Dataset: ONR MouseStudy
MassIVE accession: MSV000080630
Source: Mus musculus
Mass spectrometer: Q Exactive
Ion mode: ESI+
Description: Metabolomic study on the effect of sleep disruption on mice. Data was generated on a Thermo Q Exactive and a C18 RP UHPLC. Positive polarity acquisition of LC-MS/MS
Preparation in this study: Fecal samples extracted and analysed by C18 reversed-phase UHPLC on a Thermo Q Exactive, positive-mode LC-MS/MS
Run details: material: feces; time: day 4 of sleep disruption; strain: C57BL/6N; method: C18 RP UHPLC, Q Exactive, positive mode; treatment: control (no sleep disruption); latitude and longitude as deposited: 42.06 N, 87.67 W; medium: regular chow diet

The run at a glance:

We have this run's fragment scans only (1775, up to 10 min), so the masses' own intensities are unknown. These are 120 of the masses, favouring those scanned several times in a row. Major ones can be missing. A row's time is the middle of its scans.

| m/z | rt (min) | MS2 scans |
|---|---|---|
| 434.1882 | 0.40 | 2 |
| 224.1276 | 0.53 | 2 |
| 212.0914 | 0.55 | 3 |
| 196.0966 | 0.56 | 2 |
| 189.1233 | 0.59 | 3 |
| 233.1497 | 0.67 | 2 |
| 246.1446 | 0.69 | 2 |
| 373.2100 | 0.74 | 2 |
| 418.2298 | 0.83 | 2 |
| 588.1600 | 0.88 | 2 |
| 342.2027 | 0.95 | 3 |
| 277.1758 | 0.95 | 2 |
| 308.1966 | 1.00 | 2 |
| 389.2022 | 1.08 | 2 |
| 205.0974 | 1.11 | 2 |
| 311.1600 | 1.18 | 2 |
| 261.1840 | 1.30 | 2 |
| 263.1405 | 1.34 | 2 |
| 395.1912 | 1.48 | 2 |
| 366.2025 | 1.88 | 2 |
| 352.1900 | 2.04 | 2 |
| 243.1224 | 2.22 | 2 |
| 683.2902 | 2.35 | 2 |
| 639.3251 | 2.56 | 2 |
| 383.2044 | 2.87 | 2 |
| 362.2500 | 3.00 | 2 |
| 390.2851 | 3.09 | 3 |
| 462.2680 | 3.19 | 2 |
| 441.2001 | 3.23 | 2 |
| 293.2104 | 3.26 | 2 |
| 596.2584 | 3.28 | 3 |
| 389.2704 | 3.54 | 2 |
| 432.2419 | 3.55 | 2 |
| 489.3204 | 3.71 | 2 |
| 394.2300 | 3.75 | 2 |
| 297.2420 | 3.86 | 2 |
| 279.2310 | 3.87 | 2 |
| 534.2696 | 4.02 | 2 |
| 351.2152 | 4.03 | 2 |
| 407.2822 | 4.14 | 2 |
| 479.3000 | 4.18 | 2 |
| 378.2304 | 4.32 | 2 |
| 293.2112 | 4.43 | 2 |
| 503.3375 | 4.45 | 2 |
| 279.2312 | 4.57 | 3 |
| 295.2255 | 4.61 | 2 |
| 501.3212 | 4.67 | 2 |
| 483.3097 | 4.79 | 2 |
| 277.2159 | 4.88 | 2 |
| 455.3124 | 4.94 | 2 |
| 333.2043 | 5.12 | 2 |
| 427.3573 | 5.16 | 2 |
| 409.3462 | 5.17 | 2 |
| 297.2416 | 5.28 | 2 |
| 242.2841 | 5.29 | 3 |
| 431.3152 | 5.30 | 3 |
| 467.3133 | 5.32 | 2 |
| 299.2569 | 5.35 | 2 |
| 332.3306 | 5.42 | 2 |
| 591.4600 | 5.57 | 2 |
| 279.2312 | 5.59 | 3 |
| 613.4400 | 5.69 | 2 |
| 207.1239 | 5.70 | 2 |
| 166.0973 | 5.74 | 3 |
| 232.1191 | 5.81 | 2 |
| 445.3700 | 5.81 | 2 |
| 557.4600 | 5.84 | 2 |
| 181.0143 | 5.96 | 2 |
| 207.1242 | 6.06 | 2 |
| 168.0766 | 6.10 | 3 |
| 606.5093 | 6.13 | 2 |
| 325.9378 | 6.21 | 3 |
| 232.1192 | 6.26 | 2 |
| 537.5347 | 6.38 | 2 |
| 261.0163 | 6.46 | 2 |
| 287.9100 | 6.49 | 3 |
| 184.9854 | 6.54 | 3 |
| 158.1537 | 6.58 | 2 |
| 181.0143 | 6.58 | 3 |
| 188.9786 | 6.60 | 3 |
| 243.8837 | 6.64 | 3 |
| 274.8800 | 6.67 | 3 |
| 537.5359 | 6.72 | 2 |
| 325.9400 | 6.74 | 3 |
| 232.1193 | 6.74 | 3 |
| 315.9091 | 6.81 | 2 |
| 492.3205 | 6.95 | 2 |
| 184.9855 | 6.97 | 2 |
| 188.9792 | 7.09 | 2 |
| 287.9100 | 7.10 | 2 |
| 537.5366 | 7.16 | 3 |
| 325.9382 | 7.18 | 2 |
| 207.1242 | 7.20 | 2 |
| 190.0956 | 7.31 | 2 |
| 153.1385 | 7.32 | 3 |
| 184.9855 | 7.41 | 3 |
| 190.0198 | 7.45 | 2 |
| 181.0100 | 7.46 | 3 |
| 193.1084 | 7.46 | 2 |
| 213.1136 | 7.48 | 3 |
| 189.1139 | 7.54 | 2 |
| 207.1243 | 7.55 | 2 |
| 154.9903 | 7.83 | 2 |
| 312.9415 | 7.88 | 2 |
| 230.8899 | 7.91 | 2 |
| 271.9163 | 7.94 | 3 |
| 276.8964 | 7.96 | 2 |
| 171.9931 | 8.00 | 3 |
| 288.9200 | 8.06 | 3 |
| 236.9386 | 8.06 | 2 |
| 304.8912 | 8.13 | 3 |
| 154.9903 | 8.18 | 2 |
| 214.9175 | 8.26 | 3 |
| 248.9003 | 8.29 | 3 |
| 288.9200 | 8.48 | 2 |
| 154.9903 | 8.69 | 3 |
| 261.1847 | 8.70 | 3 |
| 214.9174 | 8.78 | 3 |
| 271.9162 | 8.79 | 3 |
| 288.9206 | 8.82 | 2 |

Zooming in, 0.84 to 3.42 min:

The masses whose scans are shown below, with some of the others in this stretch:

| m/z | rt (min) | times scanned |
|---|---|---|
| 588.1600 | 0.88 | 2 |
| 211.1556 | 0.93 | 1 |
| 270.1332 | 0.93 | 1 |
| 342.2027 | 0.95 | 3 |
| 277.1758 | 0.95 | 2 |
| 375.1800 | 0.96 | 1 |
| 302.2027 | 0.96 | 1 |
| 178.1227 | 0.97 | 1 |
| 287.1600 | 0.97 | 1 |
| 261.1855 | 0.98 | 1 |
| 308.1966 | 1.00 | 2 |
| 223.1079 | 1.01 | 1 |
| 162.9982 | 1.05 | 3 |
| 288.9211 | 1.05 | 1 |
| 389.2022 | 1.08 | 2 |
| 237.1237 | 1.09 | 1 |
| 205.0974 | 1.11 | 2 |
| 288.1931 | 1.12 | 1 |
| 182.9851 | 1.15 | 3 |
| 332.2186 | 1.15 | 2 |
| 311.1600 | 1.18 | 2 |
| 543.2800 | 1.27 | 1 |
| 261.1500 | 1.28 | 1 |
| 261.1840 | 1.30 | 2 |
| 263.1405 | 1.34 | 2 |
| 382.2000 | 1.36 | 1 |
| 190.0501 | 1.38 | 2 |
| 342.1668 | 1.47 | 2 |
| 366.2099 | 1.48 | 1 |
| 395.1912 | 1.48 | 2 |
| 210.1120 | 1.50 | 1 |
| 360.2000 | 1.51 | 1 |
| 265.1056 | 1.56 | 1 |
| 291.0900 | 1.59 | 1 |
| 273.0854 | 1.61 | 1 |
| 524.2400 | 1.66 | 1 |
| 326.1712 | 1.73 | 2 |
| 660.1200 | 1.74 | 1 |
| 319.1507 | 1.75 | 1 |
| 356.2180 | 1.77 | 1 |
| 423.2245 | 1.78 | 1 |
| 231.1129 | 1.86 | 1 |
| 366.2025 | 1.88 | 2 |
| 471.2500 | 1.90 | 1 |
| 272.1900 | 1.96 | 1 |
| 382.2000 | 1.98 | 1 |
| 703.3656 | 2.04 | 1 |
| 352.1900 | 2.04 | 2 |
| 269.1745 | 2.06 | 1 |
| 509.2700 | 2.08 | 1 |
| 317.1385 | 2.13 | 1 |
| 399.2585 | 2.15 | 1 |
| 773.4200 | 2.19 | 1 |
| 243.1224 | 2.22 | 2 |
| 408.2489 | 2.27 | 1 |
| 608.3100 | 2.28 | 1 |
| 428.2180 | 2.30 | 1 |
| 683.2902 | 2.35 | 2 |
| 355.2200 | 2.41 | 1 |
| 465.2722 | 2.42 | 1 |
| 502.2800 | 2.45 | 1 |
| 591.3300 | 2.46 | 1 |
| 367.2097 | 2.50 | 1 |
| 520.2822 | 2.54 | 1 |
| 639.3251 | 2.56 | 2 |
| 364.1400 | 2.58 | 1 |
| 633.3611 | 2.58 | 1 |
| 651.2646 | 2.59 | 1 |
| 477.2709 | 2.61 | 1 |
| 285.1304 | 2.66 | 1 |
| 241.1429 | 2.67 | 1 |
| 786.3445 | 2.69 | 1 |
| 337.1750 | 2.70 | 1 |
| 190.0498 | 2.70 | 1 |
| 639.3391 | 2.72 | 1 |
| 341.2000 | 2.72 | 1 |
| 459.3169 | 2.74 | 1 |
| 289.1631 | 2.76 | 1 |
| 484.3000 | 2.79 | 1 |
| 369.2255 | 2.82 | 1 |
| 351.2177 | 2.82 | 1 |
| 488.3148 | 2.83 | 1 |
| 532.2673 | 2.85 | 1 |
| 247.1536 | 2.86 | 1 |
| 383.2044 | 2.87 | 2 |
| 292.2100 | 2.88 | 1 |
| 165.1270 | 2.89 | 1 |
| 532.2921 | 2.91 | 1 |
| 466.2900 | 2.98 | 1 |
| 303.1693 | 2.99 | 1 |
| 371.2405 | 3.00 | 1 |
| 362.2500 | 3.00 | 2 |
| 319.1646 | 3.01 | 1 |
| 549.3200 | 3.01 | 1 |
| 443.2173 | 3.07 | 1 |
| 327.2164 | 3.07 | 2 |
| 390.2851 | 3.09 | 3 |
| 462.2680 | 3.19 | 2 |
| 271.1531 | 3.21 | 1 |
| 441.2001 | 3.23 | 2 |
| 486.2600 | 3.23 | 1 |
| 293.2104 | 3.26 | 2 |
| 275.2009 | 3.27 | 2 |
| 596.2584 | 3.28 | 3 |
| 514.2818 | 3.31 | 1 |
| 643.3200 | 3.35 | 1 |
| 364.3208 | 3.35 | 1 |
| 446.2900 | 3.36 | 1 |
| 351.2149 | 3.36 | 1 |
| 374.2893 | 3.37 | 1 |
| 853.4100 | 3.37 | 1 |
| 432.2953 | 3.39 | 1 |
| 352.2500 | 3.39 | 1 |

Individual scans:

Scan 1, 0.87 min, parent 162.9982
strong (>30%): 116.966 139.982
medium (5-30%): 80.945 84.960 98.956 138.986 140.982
Likely inorganic or metal-containing ion.

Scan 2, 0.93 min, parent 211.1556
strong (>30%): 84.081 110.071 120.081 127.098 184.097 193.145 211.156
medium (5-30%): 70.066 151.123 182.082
Ion formula probably C10H19N4O+. This spectrum alone may not be enough to confirm it.
Peak formulas, by exact mass: 211.156: precursor; 193.145: C10H17N4+; 151.123: C9H15N2+; 127.098: C5H11N4+; 120.081: C8H10N+; 110.071: C5H8N3+; 84.081: C5H10N+; 70.066: C4H8N+

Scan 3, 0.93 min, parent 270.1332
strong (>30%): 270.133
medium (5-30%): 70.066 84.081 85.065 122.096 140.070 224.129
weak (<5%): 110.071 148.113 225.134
Ion formula probably C13H20NO5+.
Peak formulas, by exact mass: 270.133: precursor; 224.129: C12H18NO3+; 148.113: C10H14N+; 140.070: C7H10NO2+; 122.096: C8H12N+; 85.065: C5H9O+; 84.081: C5H10N+; 70.066: C4H8N+

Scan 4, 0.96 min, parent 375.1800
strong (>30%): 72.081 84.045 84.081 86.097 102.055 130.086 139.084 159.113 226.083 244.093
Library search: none. No confident formula. Low-mass fragments fit 102.055 C4H8NO2+, 86.097 C5H12N+, 84.081 C5H10N+, 84.045 C4H6NO+, 72.081 C4H10N+. Often a marker: 86.097 (leucine or isoleucine immonium), 84.081 (lysine or pipecolate immonium), 84.045 (glutamate or glutamine fragment); isomers are possible.

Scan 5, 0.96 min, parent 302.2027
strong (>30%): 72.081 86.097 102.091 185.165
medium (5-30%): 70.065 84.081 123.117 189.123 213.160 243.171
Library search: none. No confident formula. Low-mass fragments fit 86.097 C5H12N+, 84.081 C5H10N+, 72.081 C4H10N+, 70.065 C4H8N+. Often a marker: 86.097 (leucine or isoleucine immonium); isomers are possible.

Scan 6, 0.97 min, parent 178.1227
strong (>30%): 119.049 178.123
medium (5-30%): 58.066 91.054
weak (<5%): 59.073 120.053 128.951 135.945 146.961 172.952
[M]+ of C11H16NO, probably trimethyl(phenacyl)azanium, C[N+](C)(C)CC(=O)c1ccccc1. A better scan would help confirm this.
Peak formulas, by exact mass: 178.123: precursor; 119.049: C8H7O+; 91.054: C7H7+; 58.066: C3H8N+ dimethyliminium
Candidates for C11H16NO [M]+, with the chance of each: trimethyl(phenacyl)azanium, C[N+](C)(C)CC(=O)c1ccccc1 72%; not listed 28%

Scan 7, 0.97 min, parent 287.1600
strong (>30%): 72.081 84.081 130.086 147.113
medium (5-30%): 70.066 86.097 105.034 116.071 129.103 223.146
Ion C13H23N2O5+, likely [M+H]+ of C13H22N2O5; structure open. Likely class: Carboxylic acids and derivatives.
Peak formulas, by exact mass: 223.146: C12H19N2O2+; 147.113: C6H15N2O2+; 130.086: C6H12NO2+; 129.103: C6H13N2O+; 116.071: C5H10NO2+; 105.034: C7H5O+; 86.097: C5H12N+; 84.081: C5H10N+; 72.081: C4H10N+; 70.066: C4H8N+

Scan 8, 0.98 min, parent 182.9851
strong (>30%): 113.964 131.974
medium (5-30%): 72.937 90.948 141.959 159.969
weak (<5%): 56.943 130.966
Likely inorganic or metal-containing ion.

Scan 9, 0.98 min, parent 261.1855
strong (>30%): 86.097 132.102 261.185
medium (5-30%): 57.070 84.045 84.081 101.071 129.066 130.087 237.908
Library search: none. No confident formula. Low-mass fragments fit 86.097 C5H12N+, 84.081 C5H10N+, 57.070 C4H9+. Often a marker: 86.097 (leucine or isoleucine immonium), 84.081 (lysine or pipecolate immonium); isomers are possible.

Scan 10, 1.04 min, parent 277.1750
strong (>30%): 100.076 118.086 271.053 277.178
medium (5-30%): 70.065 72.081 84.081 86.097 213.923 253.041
Ion C12H25N2O5+, likely [M+H]+ of C12H24N2O5; structure open. Likely class: Carboxylic acids and derivatives.
Peak formulas, by exact mass: 277.178: precursor; 118.086: C5H12NO2+; 100.076: C5H10NO+; 86.097: C5H12N+; 84.081: C5H10N+; 72.081: C4H10N+; 70.065: C4H8N+

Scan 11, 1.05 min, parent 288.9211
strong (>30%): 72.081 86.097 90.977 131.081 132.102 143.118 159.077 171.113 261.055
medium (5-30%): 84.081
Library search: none. No confident formula. Low-mass fragments fit 86.097 C5H12N+, 84.081 C5H10N+, 72.081 C4H10N+. Often a marker: 86.097 (leucine or isoleucine immonium), 84.081 (lysine or pipecolate immonium); isomers are possible.

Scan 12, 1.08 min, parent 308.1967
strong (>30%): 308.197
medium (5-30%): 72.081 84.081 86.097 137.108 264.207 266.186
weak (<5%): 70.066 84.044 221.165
The ion is C16H26N3O3+.
Peak formulas, by exact mass: 308.197: precursor; 266.186: C14H24N3O2+; 264.207: C15H26N3O+; 221.165: C13H21N2O+; 137.108: C8H13N2+; 86.097: C5H12N+; 84.081: C5H10N+; 84.044: C4H6NO+; 72.081: C4H10N+; 70.066: C4H8N+

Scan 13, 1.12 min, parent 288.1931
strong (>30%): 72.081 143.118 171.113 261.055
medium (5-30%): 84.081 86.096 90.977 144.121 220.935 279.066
Tentatively Ala-Val-Val, CC(N)C(=O)NC(C(=O)NC(C(=O)O)C(C)C)C(C)C or a related isomer (C13H25N3O4, [M+H]+).
Peak formulas, by exact mass: 171.113: C8H15N2O2+; 143.118: C7H15N2O+; 86.096: C5H12N+; 84.081: C5H10N+; 72.081: C4H10N+

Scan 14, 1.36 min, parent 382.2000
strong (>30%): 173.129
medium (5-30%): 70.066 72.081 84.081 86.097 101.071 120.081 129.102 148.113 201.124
Tentatively Thr-Val-Tyr, CC(C)C(NC(=O)C(N)C(C)O)C(=O)NC(Cc1ccc(O)cc1)C(=O)O or a related isomer (C18H27N3O6, [M+H]+).
Peak formulas, by exact mass: 201.124: C9H17N2O3+; 173.129: C8H17N2O2+; 148.113: C10H14N+; 129.102: C6H13N2O+; 120.081: C8H10N+; 101.071: C4H9N2O+; 86.097: C5H12N+; 84.081: C5H10N+; 72.081: C4H10N+; 70.066: C4H8N+
Candidates for C18H27N3O6 [M+H]+, with the chance of each: Thr-Val-Tyr, CC(C)C(NC(=O)C(N)C(C)O)C(=O)NC(Cc1ccc(O)cc1)C(=O)O 20%; Val-Thr-Tyr, CC(C)C(N)C(=O)NC(C(=O)NC(Cc1ccc(O)cc1)C(=O)O)C(C)O 5%; Ser-Ile-Tyr, CCC(C)C(NC(=O)C(N)CO)C(=O)NC(Cc1ccc(O)cc1)C(=O)O 5%; not listed 70%

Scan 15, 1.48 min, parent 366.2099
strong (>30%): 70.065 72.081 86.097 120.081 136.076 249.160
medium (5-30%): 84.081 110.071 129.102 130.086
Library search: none. No confident formula. Low-mass fragments fit 120.081 C8H10N+, 86.097 C5H12N+, 84.081 C5H10N+, 72.081 C4H10N+, 70.065 C4H8N+. Often a marker: 120.081 (phenylalanine immonium), 86.097 (leucine or isoleucine immonium), 84.081 (lysine or pipecolate immonium); isomers are possible.

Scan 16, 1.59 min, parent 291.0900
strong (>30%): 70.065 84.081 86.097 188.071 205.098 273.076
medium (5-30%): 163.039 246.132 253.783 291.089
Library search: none. No confident formula. Low-mass fragments fit 86.097 C5H12N+, 84.081 C5H10N+, 70.065 C4H8N+. Often a marker: 86.097 (leucine or isoleucine immonium), 84.081 (lysine or pipecolate immonium), 70.065 (proline immonium); isomers are possible.

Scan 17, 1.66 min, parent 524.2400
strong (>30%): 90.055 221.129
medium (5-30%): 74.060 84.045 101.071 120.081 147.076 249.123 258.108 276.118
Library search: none. No confident formula. Low-mass fragments fit 120.081 C8H10N+, 101.071 C4H9N2O+, 90.055 C3H8NO2+, 84.045 C4H6NO+, 74.060 C3H8NO+. Often a marker: 120.081 (phenylalanine immonium); isomers are possible.

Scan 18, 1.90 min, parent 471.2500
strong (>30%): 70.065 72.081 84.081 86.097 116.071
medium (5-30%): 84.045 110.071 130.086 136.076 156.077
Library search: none. No confident formula. Low-mass fragments fit 116.071 C5H10NO2+, 86.097 C5H12N+, 84.081 C5H10N+, 84.045 C4H6NO+, 72.081 C4H10N+, 70.065 C4H8N+. Often a marker: 86.097 (leucine or isoleucine immonium), 84.081 (lysine or pipecolate immonium), 84.045 (glutamate or glutamine fragment); isomers are possible.

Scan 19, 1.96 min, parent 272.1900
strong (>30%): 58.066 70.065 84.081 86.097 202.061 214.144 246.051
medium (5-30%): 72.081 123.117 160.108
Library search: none. No confident formula. Low-mass fragments fit 123.117 C9H15+, 86.097 C5H12N+, 84.081 C5H10N+, 72.081 C4H10N+, 70.065 C4H8N+, 58.066 C3H8N+. Often a marker: 86.097 (leucine or isoleucine immonium), 84.081 (lysine or pipecolate immonium), 70.065 (proline immonium); isomers are possible.

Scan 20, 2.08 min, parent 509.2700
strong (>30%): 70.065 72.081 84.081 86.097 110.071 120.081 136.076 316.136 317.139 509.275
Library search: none. No confident formula. Low-mass fragments fit 120.081 C8H10N+, 86.097 C5H12N+, 84.081 C5H10N+, 72.081 C4H10N+, 70.065 C4H8N+. Often a marker: 120.081 (phenylalanine immonium), 86.097 (leucine or isoleucine immonium), 84.081 (lysine or pipecolate immonium); isomers are possible.

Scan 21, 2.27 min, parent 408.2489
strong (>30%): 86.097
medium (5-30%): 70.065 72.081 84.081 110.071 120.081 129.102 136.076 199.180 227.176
Tentatively Leu-Ile-Tyr, CCC(C)C(NC(=O)C(N)CC(C)C)C(=O)NC(Cc1ccc(O)cc1)C(=O)O or a related isomer (C21H33N3O5, [M+H]+). Likely class: Polypeptides.
Peak formulas, by exact mass: 227.176: C12H23N2O2+; 199.180: C11H23N2O+; 136.076: C8H10NO+; 129.102: C6H13N2O+; 120.081: C8H10N+; 110.071: C5H8N3+; 86.097: C5H12N+; 84.081: C5H10N+; 72.081: C4H10N+; 70.065: C4H8N+
Candidates for C21H33N3O5 [M+H]+, with the chance of each: Leu-Ile-Tyr, CCC(C)C(NC(=O)C(N)CC(C)C)C(=O)NC(Cc1ccc(O)cc1)C(=O)O 5%; Leu-Leu-Tyr, CC(C)CC(N)C(=O)NC(CC(C)C)C(=O)NC(Cc1ccc(O)cc1)C(=O)O 5%; Ile-Ile-Tyr, CCC(C)C(N)C(=O)NC(C(=O)NC(Cc1ccc(O)cc1)C(=O)O)C(C)CC 3%; Ile-Leu-Tyr, CCC(C)C(N)C(=O)NC(CC(C)C)C(=O)NC(Cc1ccc(O)cc1)C(=O)O 3%; not listed 84%

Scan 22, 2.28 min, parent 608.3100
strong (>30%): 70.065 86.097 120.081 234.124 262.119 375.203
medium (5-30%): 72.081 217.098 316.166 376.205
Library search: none. No confident formula. Low-mass fragments fit 120.081 C8H10N+, 86.097 C5H12N+, 72.081 C4H10N+, 70.065 C4H8N+. Often a marker: 120.081 (phenylalanine immonium), 86.097 (leucine or isoleucine immonium), 70.065 (proline immonium); isomers are possible.

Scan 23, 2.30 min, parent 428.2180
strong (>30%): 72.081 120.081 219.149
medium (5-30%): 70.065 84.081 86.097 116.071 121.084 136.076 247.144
Tentatively Val-Phe-Tyr, CC(C)C(N)C(=O)NC(Cc1ccccc1)C(=O)NC(Cc1ccc(O)cc1)C(=O)O or a related isomer (C23H29N3O5, [M+H]+). Likely class: Polypeptides.
Peak formulas, by exact mass: 247.144: C14H19N2O2+; 219.149: C13H19N2O+; 136.076: C8H10NO+; 120.081: C8H10N+; 116.071: C5H10NO2+; 86.097: C5H12N+; 84.081: C5H10N+; 72.081: C4H10N+; 70.065: C4H8N+

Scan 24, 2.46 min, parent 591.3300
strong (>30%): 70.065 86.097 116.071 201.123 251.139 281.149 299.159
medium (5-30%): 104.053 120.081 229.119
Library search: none. No confident formula. Low-mass fragments fit 120.081 C8H10N+, 116.071 C5H10NO2+, 86.097 C5H12N+, 70.065 C4H8N+. Often a marker: 120.081 (phenylalanine immonium), 86.097 (leucine or isoleucine immonium), 70.065 (proline immonium); isomers are possible.

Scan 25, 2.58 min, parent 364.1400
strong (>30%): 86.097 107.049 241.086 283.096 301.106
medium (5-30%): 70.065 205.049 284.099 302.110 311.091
The ion is C18H22NO7+.
Peak formulas, by exact mass: 311.091: C18H15O5+; 301.106: C17H17O5+; 283.096: C17H15O4+; 241.086: C15H13O3+; 205.049: C11H9O4+; 107.049: C7H7O+

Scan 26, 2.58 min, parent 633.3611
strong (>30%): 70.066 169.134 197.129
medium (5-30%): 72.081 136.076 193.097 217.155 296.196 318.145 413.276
Ion C31H49N6O8+, likely [M+H]+ of C31H48N6O8; structure open. Likely class: Polypeptides.
Peak formulas, by exact mass: 413.276: C20H37N4O5+; 318.145: C16H20N3O4+; 296.196: C15H26N3O3+; 217.155: C10H21N2O3+; 197.129: C10H17N2O2+; 193.097: C10H13N2O2+; 169.134: C9H17N2O+; 136.076: C8H10NO+; 72.081: C4H10N+; 70.066: C4H8N+
Candidates for C31H48N6O8 [M+H]+, with the chance of each: CC(C)C(NC(=O)C(NC(=O)C(NC(=O)C1CCCN1C(=O)C(Cc1ccc(O)cc1)NC(=O)CN)C(C)C)C(C)C)C(=O)O (in silico) 22%; not listed 78%

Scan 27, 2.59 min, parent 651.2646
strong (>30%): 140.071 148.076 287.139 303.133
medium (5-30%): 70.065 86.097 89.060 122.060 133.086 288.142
Ion formula probably C33H39N4O10+.
Peak formulas, by exact mass: 303.133: C16H19N2O4+; 287.139: C16H19N2O3+; 148.076: C9H10NO+; 140.071: C7H10NO2+; 133.086: C6H13O3+; 122.060: C7H8NO+; 89.060: C4H9O2+; 86.097: C5H12N+; 70.065: C4H8N+

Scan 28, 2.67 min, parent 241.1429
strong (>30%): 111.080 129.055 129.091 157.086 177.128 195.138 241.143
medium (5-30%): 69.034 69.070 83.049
Level 4: C13H20O4 | [M+H]+.
Peak formulas, by exact mass: 241.143: precursor; 195.138: C12H19O2+; 177.128: C12H17O+; 157.086: C8H13O3+; 129.091: C7H13O2+; 129.055: C6H9O3+; 111.080: C7H11O+; 83.049: C5H7O+; 69.070: C5H9+; 69.034: C4H5O+

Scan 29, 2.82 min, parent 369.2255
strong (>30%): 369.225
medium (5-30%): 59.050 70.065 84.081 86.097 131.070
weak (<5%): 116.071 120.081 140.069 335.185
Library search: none. No confident formula. Low-mass fragments fit 120.081 C8H10N+, 116.071 C5H10NO2+, 86.097 C5H12N+, 84.081 C5H10N+, 70.065 C4H8N+, 59.050 C3H7O+. Often a marker: 120.081 (phenylalanine immonium), 86.097 (leucine or isoleucine immonium), 84.081 (lysine or pipecolate immonium); isomers are possible.

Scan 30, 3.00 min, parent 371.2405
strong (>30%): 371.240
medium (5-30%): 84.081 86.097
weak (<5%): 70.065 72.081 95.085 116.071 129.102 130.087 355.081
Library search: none. No confident formula. Low-mass fragments fit 116.071 C5H10NO2+, 95.085 C7H11+, 86.097 C5H12N+, 84.081 C5H10N+, 72.081 C4H10N+, 70.065 C4H8N+. Often a marker: 86.097 (leucine or isoleucine immonium), 84.081 (lysine or pipecolate immonium), 70.065 (proline immonium); isomers are possible.

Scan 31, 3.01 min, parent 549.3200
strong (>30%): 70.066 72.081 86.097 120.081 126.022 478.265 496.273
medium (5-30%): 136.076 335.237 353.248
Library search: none. Candidate ion formulas, none certain: C26H49N2O8S+, score 0.15. Low-mass fragments fit 120.081 C8H10N+, 86.097 C5H12N+, 72.081 C4H10N+, 70.066 C4H8N+. Often a marker: 120.081 (phenylalanine immonium), 86.097 (leucine or isoleucine immonium), 70.066 (proline immonium); isomers are possible.

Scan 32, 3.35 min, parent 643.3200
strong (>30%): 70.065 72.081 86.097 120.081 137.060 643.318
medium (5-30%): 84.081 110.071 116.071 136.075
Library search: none. No confident formula. Low-mass fragments fit 120.081 C8H10N+, 116.071 C5H10NO2+, 86.097 C5H12N+, 84.081 C5H10N+, 72.081 C4H10N+, 70.065 C4H8N+. Often a marker: 120.081 (phenylalanine immonium), 86.097 (leucine or isoleucine immonium), 70.065 (proline immonium); isomers are possible.

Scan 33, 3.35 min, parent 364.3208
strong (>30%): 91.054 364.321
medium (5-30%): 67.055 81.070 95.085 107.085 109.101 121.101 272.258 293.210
Ion C23H42NO2+, likely [M]+ of C23H42NO2; structure open.
Peak formulas, by exact mass: 364.321: precursor; 272.258: C16H34NO2+; 109.101: C8H13+; 107.085: C8H11+; 95.085: C7H11+; 91.054: C7H7+; 81.070: C6H9+; 67.055: C5H7+
Candidates for C23H42NO2 [M]+, with the chance of each: C[N+](C)(CCCCCCCCCCCCC(O)CO)Cc1ccccc1 (in silico) 8%; benzoxonium chloride, CCCCCCCCCCCC[N+](CCO)(CCO)Cc1ccccc1 3%; not listed 89%

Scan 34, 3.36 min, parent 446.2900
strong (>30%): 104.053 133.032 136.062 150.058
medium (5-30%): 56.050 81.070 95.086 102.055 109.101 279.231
Ion C23H44NO5S+, likely [M+H]+ of C23H43NO5S; structure open. A better scan would help confirm this.
Peak formulas, by exact mass: 279.231: C18H31O2+; 150.058: C5H12NO2S+; 133.032: C5H9O2S+; 109.101: C8H13+; 104.053: C4H10NS+; 102.055: C4H8NO2+; 95.086: C7H11+; 81.070: C6H9+; 56.050: C3H6N+

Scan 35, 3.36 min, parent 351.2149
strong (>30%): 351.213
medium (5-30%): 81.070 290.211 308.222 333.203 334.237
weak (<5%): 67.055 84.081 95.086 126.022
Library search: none. No confident formula. Low-mass fragments fit 95.086 C7H11+, 84.081 C5H10N+, 81.070 C6H9+, 67.055 C5H7+. Often a marker: 84.081 (lysine or pipecolate immonium); isomers are possible.

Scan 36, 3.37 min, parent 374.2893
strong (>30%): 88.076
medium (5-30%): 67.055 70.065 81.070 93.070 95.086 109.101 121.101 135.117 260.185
Ion formula probably C20H40NO5+. A better scan would help confirm this.
Peak formulas, by exact mass: 260.185: C13H26NO4+; 135.117: C10H15+; 109.101: C8H13+; 95.086: C7H11+; 93.070: C7H9+; 88.076: C4H10NO+; 81.070: C6H9+; 70.065: C4H8N+; 67.055: C5H7+

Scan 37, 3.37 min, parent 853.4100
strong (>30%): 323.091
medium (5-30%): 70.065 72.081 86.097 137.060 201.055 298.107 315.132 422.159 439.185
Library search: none. No confident formula. Low-mass fragments fit 86.097 C5H12N+, 72.081 C4H10N+, 70.065 C4H8N+. Often a marker: 86.097 (leucine or isoleucine immonium), 70.065 (proline immonium); isomers are possible.

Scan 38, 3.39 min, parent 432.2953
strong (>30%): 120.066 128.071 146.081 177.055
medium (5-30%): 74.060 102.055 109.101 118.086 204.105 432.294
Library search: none. No confident formula. Low-mass fragments fit 146.081 C6H12NO3+, 120.066 C4H10NO3+, 118.086 C5H12NO2+, 109.101 C8H13+, 102.055 C4H8NO2+, 74.060 C3H8NO+.

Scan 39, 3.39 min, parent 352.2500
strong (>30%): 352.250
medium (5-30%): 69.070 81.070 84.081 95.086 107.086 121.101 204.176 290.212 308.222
Ion formula probably C20H34NO4+.
Peak formulas, by exact mass: 352.250: precursor; 308.222: C18H30NO3+; 290.212: C18H28NO2+; 204.176: C14H22N+; 107.086: C8H11+; 95.086: C7H11+; 84.081: C5H10N+; 81.070: C6H9+; 69.070: C5H9+

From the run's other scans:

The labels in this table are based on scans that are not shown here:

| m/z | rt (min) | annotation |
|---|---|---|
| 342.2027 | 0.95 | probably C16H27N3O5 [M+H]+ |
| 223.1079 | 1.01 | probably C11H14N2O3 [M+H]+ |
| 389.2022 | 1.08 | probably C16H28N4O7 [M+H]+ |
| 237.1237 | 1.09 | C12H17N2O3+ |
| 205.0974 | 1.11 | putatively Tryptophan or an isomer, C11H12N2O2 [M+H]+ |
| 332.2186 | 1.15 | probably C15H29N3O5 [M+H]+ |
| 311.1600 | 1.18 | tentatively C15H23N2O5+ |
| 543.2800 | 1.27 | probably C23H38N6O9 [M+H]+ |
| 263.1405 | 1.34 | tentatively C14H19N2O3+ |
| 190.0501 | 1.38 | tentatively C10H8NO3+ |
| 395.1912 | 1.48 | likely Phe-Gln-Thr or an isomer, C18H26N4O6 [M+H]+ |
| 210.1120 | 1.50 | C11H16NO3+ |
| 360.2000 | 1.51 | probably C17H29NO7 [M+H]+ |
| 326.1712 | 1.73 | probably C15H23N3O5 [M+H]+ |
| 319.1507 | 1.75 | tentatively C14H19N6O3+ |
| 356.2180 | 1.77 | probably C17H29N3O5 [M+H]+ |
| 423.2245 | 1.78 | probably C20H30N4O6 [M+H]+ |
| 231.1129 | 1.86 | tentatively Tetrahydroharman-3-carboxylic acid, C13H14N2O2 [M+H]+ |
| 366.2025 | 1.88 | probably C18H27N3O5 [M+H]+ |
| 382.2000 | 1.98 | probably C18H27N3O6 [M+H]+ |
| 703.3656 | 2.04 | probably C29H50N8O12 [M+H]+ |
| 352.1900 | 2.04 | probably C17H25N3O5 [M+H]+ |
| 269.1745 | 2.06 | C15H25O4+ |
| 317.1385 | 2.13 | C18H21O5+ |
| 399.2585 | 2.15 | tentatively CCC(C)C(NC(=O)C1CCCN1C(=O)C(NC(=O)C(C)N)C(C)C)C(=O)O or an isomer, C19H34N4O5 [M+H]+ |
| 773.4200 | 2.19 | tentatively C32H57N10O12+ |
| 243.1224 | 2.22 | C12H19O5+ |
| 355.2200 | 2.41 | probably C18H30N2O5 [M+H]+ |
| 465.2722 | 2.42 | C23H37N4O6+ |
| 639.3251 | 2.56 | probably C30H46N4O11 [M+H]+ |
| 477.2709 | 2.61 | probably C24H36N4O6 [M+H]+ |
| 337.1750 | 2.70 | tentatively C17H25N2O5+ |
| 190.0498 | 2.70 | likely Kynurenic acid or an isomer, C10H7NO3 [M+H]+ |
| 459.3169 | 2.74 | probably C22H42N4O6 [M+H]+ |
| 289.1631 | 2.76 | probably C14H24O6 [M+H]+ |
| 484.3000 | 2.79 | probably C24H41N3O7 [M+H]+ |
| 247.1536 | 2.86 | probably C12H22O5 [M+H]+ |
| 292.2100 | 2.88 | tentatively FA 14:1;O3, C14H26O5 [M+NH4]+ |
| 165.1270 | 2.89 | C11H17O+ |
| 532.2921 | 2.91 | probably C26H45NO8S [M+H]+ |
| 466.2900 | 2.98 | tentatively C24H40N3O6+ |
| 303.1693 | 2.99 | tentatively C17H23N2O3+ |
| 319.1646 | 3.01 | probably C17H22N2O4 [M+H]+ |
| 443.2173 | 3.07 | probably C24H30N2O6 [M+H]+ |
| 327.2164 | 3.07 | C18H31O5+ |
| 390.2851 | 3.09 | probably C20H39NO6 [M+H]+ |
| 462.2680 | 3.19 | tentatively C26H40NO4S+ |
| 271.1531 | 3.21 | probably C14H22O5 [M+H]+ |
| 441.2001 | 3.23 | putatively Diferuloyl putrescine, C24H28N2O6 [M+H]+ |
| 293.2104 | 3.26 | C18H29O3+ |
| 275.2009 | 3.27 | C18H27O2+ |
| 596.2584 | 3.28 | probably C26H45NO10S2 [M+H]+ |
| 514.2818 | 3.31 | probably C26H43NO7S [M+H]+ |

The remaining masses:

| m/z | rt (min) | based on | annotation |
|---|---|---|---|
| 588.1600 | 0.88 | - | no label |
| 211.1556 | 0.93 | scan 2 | tentatively C10H19N4O+ |
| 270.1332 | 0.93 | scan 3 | tentatively C13H20NO5+ |
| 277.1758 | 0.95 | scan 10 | probably C12H24N2O5 [M+H]+ |
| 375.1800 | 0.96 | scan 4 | no label |
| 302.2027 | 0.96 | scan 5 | no label |
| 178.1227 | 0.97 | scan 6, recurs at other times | likely trimethyl(phenacyl)azanium, C11H16NO [M]+ (perhaps background, or a peak's tail) |
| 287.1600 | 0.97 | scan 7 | probably C13H22N2O5 [M+H]+ |
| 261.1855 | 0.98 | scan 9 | no label |
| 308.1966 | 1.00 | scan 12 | C16H26N3O3+ |
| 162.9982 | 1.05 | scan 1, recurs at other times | probably an inorganic or metal-containing ion (perhaps background, or a peak's tail) |
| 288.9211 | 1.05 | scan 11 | no label |
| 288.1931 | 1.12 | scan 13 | tentatively Ala-Val-Val or an isomer, C13H25N3O4 [M+H]+ |
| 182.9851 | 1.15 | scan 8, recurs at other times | probably an inorganic or metal-containing ion (perhaps background, or a peak's tail) |
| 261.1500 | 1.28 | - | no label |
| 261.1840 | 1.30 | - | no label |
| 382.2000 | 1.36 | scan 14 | tentatively Thr-Val-Tyr or an isomer, C18H27N3O6 [M+H]+ |
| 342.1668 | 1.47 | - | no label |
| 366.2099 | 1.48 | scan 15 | no label |
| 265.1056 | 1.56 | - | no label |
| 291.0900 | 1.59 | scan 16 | no label |
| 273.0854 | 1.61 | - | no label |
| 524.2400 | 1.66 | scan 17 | no label |
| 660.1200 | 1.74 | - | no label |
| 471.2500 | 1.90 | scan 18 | no label |
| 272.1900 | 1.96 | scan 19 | no label |
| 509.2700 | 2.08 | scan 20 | no label |
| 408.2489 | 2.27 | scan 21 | tentatively Leu-Ile-Tyr or an isomer, C21H33N3O5 [M+H]+ |
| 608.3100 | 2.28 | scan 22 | no label |
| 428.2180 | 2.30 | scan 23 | tentatively Val-Phe-Tyr or an isomer, C23H29N3O5 [M+H]+ |
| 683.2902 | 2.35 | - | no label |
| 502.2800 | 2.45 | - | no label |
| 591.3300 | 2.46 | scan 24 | no label |
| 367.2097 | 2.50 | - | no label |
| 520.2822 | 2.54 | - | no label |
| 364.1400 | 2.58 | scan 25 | C18H22NO7+ |
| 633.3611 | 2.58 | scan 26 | probably C31H48N6O8 [M+H]+ |
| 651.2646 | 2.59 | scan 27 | tentatively C33H39N4O10+ |
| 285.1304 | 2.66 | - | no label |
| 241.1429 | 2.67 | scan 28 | probably C13H20O4 [M+H]+ |
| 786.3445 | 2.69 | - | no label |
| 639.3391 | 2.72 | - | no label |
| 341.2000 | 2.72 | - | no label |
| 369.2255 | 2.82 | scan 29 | no label |
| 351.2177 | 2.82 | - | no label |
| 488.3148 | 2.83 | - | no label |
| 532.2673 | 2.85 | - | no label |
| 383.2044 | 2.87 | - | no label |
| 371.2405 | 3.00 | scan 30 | no label |
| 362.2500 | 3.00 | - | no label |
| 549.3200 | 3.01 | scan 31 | no label |
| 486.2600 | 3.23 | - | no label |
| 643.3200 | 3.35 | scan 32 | no label |
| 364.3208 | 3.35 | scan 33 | probably C23H42NO2 [M]+ |
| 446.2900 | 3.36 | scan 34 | probably C23H43NO5S [M+H]+ |
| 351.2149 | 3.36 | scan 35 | no label |
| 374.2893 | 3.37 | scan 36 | tentatively C20H40NO5+ |
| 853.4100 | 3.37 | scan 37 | no label |
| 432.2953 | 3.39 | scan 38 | no label |
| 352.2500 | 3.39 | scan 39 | tentatively C20H34NO4+ |